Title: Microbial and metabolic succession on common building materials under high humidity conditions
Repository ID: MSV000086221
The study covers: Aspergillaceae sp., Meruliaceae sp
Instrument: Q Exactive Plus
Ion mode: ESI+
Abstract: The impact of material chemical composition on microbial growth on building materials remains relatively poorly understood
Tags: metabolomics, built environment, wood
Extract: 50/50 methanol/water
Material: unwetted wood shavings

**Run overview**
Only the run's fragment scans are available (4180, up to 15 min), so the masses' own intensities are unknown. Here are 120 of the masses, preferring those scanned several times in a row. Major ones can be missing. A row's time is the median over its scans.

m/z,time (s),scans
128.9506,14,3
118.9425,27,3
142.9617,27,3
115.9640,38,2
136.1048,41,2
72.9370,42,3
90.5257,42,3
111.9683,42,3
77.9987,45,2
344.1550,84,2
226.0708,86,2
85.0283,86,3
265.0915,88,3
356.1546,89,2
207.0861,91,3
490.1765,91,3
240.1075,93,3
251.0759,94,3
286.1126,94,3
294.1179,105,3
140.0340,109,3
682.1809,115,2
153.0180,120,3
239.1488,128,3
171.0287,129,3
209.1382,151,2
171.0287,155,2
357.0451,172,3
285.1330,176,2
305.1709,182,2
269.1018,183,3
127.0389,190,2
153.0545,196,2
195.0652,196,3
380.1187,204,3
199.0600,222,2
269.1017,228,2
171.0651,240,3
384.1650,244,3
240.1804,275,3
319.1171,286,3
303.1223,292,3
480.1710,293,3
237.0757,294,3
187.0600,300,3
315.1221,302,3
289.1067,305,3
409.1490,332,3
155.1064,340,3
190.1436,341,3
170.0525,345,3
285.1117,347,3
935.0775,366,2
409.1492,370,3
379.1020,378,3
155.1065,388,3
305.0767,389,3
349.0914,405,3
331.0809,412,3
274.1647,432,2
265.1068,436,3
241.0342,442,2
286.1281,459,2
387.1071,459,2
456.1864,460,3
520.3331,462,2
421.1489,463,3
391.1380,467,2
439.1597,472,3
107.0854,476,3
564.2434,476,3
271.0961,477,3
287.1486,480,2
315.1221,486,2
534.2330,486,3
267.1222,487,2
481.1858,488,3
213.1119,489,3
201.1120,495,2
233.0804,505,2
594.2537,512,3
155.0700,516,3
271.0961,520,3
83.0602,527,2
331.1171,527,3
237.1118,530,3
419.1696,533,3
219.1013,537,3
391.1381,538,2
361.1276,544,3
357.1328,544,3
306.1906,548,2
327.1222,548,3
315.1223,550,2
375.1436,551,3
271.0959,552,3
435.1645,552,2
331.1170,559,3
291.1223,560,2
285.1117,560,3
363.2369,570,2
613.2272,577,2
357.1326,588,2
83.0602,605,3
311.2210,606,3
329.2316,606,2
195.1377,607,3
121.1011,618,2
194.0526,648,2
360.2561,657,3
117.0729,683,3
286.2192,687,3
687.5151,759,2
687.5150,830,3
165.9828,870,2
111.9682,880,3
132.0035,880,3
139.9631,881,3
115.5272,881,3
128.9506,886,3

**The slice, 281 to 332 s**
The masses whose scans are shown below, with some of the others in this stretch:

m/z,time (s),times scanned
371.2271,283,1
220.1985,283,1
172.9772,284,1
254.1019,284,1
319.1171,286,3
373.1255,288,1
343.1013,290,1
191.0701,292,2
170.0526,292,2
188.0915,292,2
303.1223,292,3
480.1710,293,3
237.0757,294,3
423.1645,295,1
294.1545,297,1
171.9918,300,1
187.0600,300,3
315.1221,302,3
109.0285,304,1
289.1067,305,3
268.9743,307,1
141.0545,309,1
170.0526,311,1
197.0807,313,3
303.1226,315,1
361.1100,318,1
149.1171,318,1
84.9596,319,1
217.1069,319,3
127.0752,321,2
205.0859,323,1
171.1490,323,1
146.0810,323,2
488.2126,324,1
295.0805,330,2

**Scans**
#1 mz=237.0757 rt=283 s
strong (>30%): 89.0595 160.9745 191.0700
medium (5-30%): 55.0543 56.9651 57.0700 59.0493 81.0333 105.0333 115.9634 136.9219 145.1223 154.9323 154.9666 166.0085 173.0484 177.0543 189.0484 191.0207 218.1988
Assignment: Ion C12H13O5+, likely [M+H]+ of C12H12O5; structure open.
Peaks:
- 191.0700: C11H11O3+ loss of CH2O2
- 177.0543: C10H9O3+ loss of C2H4O2
- 105.0333: C7H5O+
- 89.0595: C4H9O2+
- 81.0333: C5H5O+
- 59.0493: C3H7O+
- 57.0700: C4H9+
- 55.0543: C4H7+

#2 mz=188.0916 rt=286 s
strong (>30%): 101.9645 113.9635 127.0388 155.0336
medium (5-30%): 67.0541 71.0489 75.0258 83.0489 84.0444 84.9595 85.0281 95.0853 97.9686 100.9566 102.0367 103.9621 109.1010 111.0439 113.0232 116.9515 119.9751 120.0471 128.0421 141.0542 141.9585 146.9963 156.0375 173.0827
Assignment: Ion formula probably C8H14NO4+. Some main peaks are unassigned, so the spectrum may be mixed.

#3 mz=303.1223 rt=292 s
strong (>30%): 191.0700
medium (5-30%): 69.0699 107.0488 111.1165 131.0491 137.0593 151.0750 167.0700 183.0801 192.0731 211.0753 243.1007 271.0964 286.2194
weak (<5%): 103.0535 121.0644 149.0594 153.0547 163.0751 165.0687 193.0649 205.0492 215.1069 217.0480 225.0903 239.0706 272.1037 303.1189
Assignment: Ion formula probably C17H19O5+.
Peaks:
- 303.1189: C17H19O5+ (precursor)
- 271.0964: C16H15O4+ loss of CH4O
- 243.1007: C15H15O3+ loss of C2H4O2
- 211.0753: C14H11O2+ loss of C3H8O3
- 191.0700: C11H11O3+
- 183.0801: C13H11O+
- 167.0700: C9H11O3+
- 151.0750: C9H11O2+
- 137.0593: C8H9O2+
- 131.0491: C9H7O+
- 107.0488: C7H7O+
- 69.0699: C5H9+

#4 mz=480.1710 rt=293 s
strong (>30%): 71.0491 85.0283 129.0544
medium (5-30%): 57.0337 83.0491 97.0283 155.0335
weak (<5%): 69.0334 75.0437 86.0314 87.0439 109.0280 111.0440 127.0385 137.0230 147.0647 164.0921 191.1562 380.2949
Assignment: Ion C19H30NO13+, likely [M+NH4]+ of C19H26O13; structure open. Likely class: Organooxygen compounds.
Peaks:
- 155.0335: C7H7O4+
- 129.0544: C6H9O3+
- 111.0440: C6H7O2+
- 97.0283: C5H5O2+
- 85.0283: C4H5O2+
- 83.0491: C5H7O+
- 71.0491: C4H7O+
- 57.0337: C3H5O+

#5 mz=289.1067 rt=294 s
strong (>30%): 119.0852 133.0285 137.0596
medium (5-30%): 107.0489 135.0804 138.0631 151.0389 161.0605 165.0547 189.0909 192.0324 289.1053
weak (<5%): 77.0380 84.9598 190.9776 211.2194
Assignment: Ion C16H17O5+, likely [M+H]+ of C16H16O5; structure open. Likely class: Stilbenes.
Possible structures for C16H16O5 [M+H]+ (probability):
- 1,2-bis(4-hydroxy-3-methoxyphenyl)ethanone, COc1cc(CC(=O)c2ccc(O)c(OC)c2)ccc1O 11%
- COc1ccc(C(=O)Cc2ccc(O)c(OC)c2)c(O)c1 3%
- none of these 86%
Peaks:
- 289.1053: C16H17O5+ (precursor)
- 189.0909: C12H13O2+
- 165.0547: C9H9O3+
- 161.0605: C10H9O2+
- 151.0389: C8H7O3+
- 137.0596: C8H9O2+
- 135.0804: C9H11O+
- 133.0285: C8H5O2+
- 119.0852: C9H11+
- 107.0489: C7H7O+
- 77.0380: C6H5+

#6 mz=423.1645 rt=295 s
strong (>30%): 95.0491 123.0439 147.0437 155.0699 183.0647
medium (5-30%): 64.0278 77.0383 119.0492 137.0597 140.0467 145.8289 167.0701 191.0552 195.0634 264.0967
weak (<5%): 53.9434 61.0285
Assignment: Ion formula probably C21H27O9+.
Peaks:
- 191.0552: C7H11O6+
- 183.0647: C9H11O4+
- 167.0701: C9H11O3+
- 155.0699: C8H11O3+
- 147.0437: C9H7O2+
- 140.0467: C7H8O3+•
- 137.0597: C8H9O2+
- 123.0439: C7H7O2+
- 119.0492: C8H7O+
- 95.0491: C6H7O+
- 77.0383: C6H5+
- 61.0285: C2H5O2+

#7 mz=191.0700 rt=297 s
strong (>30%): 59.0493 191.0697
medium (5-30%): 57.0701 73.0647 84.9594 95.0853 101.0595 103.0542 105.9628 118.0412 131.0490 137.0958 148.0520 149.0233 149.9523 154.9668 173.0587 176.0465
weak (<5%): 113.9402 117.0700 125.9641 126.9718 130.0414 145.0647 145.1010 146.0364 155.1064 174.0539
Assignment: Ion formula C11H11O3+; adduct and structure open.
Peaks:
- 191.0697: C11H11O3+ (precursor)
- 176.0465: C10H8O3+•
- 173.0587: C11H9O2+ loss of H2O
- 149.0233: C8H5O3+ loss of C3H6
- 131.0490: C9H7O+ loss of C2H4O2
- 118.0412: C8H6O+•
- 103.0542: C8H7+ loss of C3H4O3
- 59.0493: C3H7O+

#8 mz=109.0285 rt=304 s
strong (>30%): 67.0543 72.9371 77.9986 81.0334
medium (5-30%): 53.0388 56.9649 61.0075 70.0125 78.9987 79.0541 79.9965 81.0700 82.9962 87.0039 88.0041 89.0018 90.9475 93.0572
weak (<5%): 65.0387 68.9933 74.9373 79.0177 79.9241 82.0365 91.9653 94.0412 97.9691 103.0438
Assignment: Ion formula C6H5O2+; adduct and structure open. Some main peaks are unassigned, so the spectrum may be mixed.

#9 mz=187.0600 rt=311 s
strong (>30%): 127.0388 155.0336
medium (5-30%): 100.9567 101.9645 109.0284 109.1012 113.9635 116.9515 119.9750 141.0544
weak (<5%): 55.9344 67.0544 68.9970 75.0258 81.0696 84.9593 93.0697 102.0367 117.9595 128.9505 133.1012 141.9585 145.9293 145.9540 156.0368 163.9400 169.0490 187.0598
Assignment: Ion C8H11O5+, likely [M+H]+ of C8H10O5; structure open.
Possible structures for C8H10O5 [M+H]+ (probability):
- methyl 2-(3-methoxy-5-oxo-2H-furan-2-yl)acetate, COC(=O)CC1OC(=O)C=C1OC 32%
- methyl 5-hydroxy-4,5-dimethyl-2-oxofuran-3-carboxylate, COC(=O)C1=C(C)C(C)(O)OC1=O 4%
- none of these 64%
Peaks:
- 187.0598: C8H11O5+ (precursor)
- 169.0490: C8H9O4+ loss of H2O
- 155.0336: C7H7O4+ loss of CH4O
- 141.0544: C7H9O3+ loss of CH2O2
- 127.0388: C6H7O3+ loss of C2H4O2
- 109.0284: C6H5O2+ loss of C2H6O3

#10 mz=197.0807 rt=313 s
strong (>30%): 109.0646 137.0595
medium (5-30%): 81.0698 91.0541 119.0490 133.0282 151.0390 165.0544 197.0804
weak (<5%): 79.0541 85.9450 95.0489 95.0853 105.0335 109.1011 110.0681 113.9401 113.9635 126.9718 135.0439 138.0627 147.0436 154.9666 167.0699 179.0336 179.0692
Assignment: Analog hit: 2,6-Dimethoxy-4-methylphenol | COc1cc(C)cc(OC)c1O | [M+H]+ | delta +27.9949 | +CO. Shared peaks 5, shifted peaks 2. That gives C10H12O4 ([M+H]+). The scaffold is a hypothesis.
Peaks:
- 197.0804: C10H13O4+ (precursor)
- 165.0544: C9H9O3+ loss of CH4O
- 137.0595: C8H9O2+ loss of C2H4O2
- 135.0439: C8H7O2+ loss of C2H6O2
- 119.0490: C8H7O+ loss of C2H6O3
- 109.0646: C7H9O+ loss of C3H4O3
- 95.0489: C6H7O+
- 91.0541: C7H7+
- 81.0698: C6H9+
- 79.0541: C6H7+

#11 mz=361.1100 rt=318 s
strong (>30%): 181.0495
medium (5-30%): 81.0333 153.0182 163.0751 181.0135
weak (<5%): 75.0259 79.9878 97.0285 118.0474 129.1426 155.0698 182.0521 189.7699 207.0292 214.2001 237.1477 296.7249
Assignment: Ranked ion formulas (unconfirmed): C19H21O5S+ 0.89. Assuming C19H21O5S+: assigned product ions: 181.0495 C9H9O4+, 181.0135 C8H5O5+, 163.0751 C10H11O2+, 155.0698 C8H11O3+, 153.0182 C7H5O4+, 81.0333 C5H5O+.

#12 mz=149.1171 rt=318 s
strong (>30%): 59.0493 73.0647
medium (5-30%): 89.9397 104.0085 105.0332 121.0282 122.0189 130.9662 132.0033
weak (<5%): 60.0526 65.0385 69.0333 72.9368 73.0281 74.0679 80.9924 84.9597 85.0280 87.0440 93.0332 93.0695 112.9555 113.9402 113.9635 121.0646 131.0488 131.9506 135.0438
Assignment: Ion C7H17O3+, likely [M+H]+ of C7H16O3; structure open. Likely class: Organooxygen compounds.
Peaks:
- 87.0440: C4H7O2+
- 73.0647: C4H9O+ loss of C3H8O2
- 59.0493: C3H7O+ loss of C4H10O2

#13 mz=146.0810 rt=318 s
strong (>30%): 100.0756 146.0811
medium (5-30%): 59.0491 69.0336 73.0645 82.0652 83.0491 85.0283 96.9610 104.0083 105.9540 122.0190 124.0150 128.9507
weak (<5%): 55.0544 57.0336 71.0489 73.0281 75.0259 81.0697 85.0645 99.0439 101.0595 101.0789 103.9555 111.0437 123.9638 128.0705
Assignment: Ion C6H12NO3+, likely [M+H]+ of C6H11NO3; structure open. Likely class: Carboxylic acids and derivatives.
Possible structures for C6H11NO3 [M+H]+ (probability):
- CN1CC(O)CC1C(=O)O 6%
- O=C(O)C1CCC(O)CN1 6%
- none of these 88%
Peaks:
- 146.0811: C6H12NO3+ (precursor)
- 128.0705: C6H10NO2+ loss of H2O
- 100.0756: C5H10NO+ loss of CH2O2
- 85.0283: C4H5O2+ loss of C2H7NO
- 83.0491: C5H7O+ loss of CH5NO2
- 82.0652: C5H8N+ loss of CH2O2 + H2O
- 73.0645: C4H9O+ loss of C2H3NO2
- 69.0336: C4H5O+ loss of C2H7NO2
- 59.0491: C3H7O+ loss of C3H5NO2
- 57.0336: C3H5O+ loss of C3H7NO2

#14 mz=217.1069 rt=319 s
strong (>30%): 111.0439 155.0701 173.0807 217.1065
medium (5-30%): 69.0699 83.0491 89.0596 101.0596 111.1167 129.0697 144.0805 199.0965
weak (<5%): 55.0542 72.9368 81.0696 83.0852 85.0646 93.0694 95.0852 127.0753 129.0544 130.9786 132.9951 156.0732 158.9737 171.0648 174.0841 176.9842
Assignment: Ion formula C10H17O5+; adduct and structure open.
Peaks:
- 217.1065: C10H17O5+ (precursor)
- 199.0965: C10H15O4+ loss of H2O
- 173.0807: C8H13O4+ loss of C2H4O
- 155.0701: C8H11O3+ loss of C2H6O2
- 111.1167: C8H15+
- 111.0439: C6H7O2+
- 101.0596: C5H9O2+
- 89.0596: C4H9O2+
- 83.0491: C5H7O+
- 69.0699: C5H9+
- 55.0542: C4H7+

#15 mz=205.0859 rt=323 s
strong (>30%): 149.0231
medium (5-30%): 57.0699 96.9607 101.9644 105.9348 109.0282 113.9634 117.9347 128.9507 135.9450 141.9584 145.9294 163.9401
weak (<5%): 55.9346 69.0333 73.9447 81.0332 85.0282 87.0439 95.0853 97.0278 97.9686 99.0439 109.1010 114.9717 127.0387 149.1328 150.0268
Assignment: [M+H-H2O]+ of C12H14O4; best candidate, uncertain: Monobutyl phthalate, CCCCOC(=O)c1ccccc1C(=O)O. Likely class: Benzene and substituted derivatives.
Possible structures for C12H14O4 [M+H-H2O]+ (probability):
- Monobutyl phthalate, CCCCOC(=O)c1ccccc1C(=O)O 59%
- none of these 41%
Peaks:
- 149.0231: C8H5O3+ loss of C4H8
- 109.0282: C6H5O2+ loss of C6H8O
- 87.0439: C4H7O2+
- 85.0282: C4H5O2+
- 57.0699: C4H9+

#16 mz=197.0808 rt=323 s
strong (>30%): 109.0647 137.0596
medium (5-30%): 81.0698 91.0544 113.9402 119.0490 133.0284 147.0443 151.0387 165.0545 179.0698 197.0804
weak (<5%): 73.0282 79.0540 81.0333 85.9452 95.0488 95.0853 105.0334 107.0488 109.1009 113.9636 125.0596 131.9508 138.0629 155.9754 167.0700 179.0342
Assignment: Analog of 1-(2,4-dihydroxy-5-methylphenyl)-2-(4-methylphenoxy)ethanone (Cc1ccc(OCC(=O)c2cc(C)c(O)cc2O)cc1); mass difference -76.0313, -C6H4. 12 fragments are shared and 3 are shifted. Ion C10H13O4+, neutral C10H12O4. The link is tentative.
Peaks:
- 197.0804: C10H13O4+ (precursor)
- 179.0698: C10H11O3+ loss of H2O
- 165.0545: C9H9O3+ loss of CH4O
- 151.0387: C8H7O3+ loss of C2H6O
- 147.0443: C9H7O2+
- 137.0596: C8H9O2+ loss of C2H4O2
- 125.0596: C7H9O2+ loss of C3H4O2
- 119.0490: C8H7O+ loss of C2H6O3
- 109.0647: C7H9O+ loss of C3H4O3
- 107.0488: C7H7O+ loss of C3H6O3
- 95.0488: C6H7O+
- 91.0544: C7H7+
- 81.0698: C6H9+
- 79.0540: C6H7+
- 73.0282: C3H5O2+

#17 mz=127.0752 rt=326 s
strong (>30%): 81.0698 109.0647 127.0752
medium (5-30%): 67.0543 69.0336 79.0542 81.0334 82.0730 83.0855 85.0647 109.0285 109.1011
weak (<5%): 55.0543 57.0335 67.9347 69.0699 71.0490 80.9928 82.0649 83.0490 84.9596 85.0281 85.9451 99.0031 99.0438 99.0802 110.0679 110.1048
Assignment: Ion formula C7H11O2+; adduct and structure open.
Peaks:
- 127.0752: C7H11O2+ (precursor)
- 109.0647: C7H9O+ loss of H2O
- 85.0647: C5H9O+ loss of C2H2O
- 83.0855: C6H11+ loss of CO2
- 81.0698: C6H9+ loss of CH2O2
- 81.0334: C5H5O+ loss of C2H6O
- 79.0542: C6H7+ loss of CH4O2
- 71.0490: C4H7O+ loss of C3H4O
- 69.0699: C5H9+ loss of C2H2O2
- 69.0336: C4H5O+ loss of C3H6O
- 67.0543: C5H7+ loss of C2H4O2

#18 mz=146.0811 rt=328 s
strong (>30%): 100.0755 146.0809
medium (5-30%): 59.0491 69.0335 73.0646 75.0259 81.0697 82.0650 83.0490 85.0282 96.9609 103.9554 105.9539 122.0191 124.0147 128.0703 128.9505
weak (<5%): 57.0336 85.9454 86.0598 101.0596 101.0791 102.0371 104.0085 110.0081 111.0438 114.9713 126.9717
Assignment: Ion C6H12NO3+, likely [M+H]+ of C6H11NO3; structure open. Likely class: Carboxylic acids and derivatives.
Peaks:
- 146.0809: C6H12NO3+ (precursor)
- 128.0703: C6H10NO2+ loss of H2O
- 100.0755: C5H10NO+ loss of CH2O2
- 85.0282: C4H5O2+ loss of C2H7NO
- 83.0490: C5H7O+ loss of CH5NO2
- 82.0650: C5H8N+ loss of CH2O2 + H2O
- 73.0646: C4H9O+ loss of C2H3NO2
- 69.0335: C4H5O+ loss of C2H7NO2
- 59.0491: C3H7O+ loss of C3H5NO2

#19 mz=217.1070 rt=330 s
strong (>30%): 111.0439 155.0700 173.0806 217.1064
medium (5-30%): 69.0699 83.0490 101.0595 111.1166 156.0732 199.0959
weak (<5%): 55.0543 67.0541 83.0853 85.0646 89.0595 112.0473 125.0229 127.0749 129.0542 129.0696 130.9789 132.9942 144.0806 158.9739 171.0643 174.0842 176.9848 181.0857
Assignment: Ion formula C10H17O5+; adduct and structure open.
Peaks:
- 217.1064: C10H17O5+ (precursor)
- 199.0959: C10H15O4+ loss of H2O
- 173.0806: C8H13O4+ loss of C2H4O
- 155.0700: C8H11O3+ loss of C2H6O2
- 111.1166: C8H15+
- 111.0439: C6H7O2+
- 101.0595: C5H9O2+
- 89.0595: C4H9O2+
- 83.0490: C5H7O+
- 69.0699: C5H9+
- 55.0543: C4H7+

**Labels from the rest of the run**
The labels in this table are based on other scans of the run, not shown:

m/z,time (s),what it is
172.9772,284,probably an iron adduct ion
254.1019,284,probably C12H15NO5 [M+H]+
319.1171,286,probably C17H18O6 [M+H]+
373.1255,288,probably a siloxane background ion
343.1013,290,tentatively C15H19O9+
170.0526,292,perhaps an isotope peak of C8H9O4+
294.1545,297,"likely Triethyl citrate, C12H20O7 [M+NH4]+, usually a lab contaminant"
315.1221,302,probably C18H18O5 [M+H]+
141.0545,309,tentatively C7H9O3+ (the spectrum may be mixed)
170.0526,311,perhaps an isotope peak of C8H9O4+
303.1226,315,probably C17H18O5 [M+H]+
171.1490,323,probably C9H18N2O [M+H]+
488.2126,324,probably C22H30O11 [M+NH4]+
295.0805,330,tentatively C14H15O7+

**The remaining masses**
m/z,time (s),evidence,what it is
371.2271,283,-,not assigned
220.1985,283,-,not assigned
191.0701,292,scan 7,C11H11O3+
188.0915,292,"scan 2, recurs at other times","tentatively C8H14NO4+ (the spectrum may be mixed) (perhaps background, or a peak's tail)"
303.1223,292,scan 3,tentatively C17H19O5+
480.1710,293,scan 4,probably C19H26O13 [M+NH4]+
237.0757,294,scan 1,probably C12H12O5 [M+H]+
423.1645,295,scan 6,tentatively C21H27O9+
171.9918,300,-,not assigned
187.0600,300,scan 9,probably C8H10O5 [M+H]+
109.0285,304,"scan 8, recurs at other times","probably C6H5O2+ (the spectrum may be mixed) (perhaps background, or a peak's tail)"
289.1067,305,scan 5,probably C16H16O5 [M+H]+
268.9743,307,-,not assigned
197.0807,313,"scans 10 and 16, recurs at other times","probably C10H12O4 [M+H]+ (perhaps background, or a peak's tail)"
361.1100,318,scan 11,not assigned
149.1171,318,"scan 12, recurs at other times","probably C7H16O3 [M+H]+ (perhaps background, or a peak's tail)"
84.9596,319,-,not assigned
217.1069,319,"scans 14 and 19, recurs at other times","C10H17O5+ (perhaps background, or a peak's tail)"
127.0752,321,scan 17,C7H11O2+
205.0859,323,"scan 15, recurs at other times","tentatively Monobutyl phthalate, C12H14O4 [M+H-H2O]+, usually a lab contaminant (perhaps background, or a peak's tail)"
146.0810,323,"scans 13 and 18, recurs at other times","probably C6H11NO3 [M+H]+ (perhaps background, or a peak's tail)"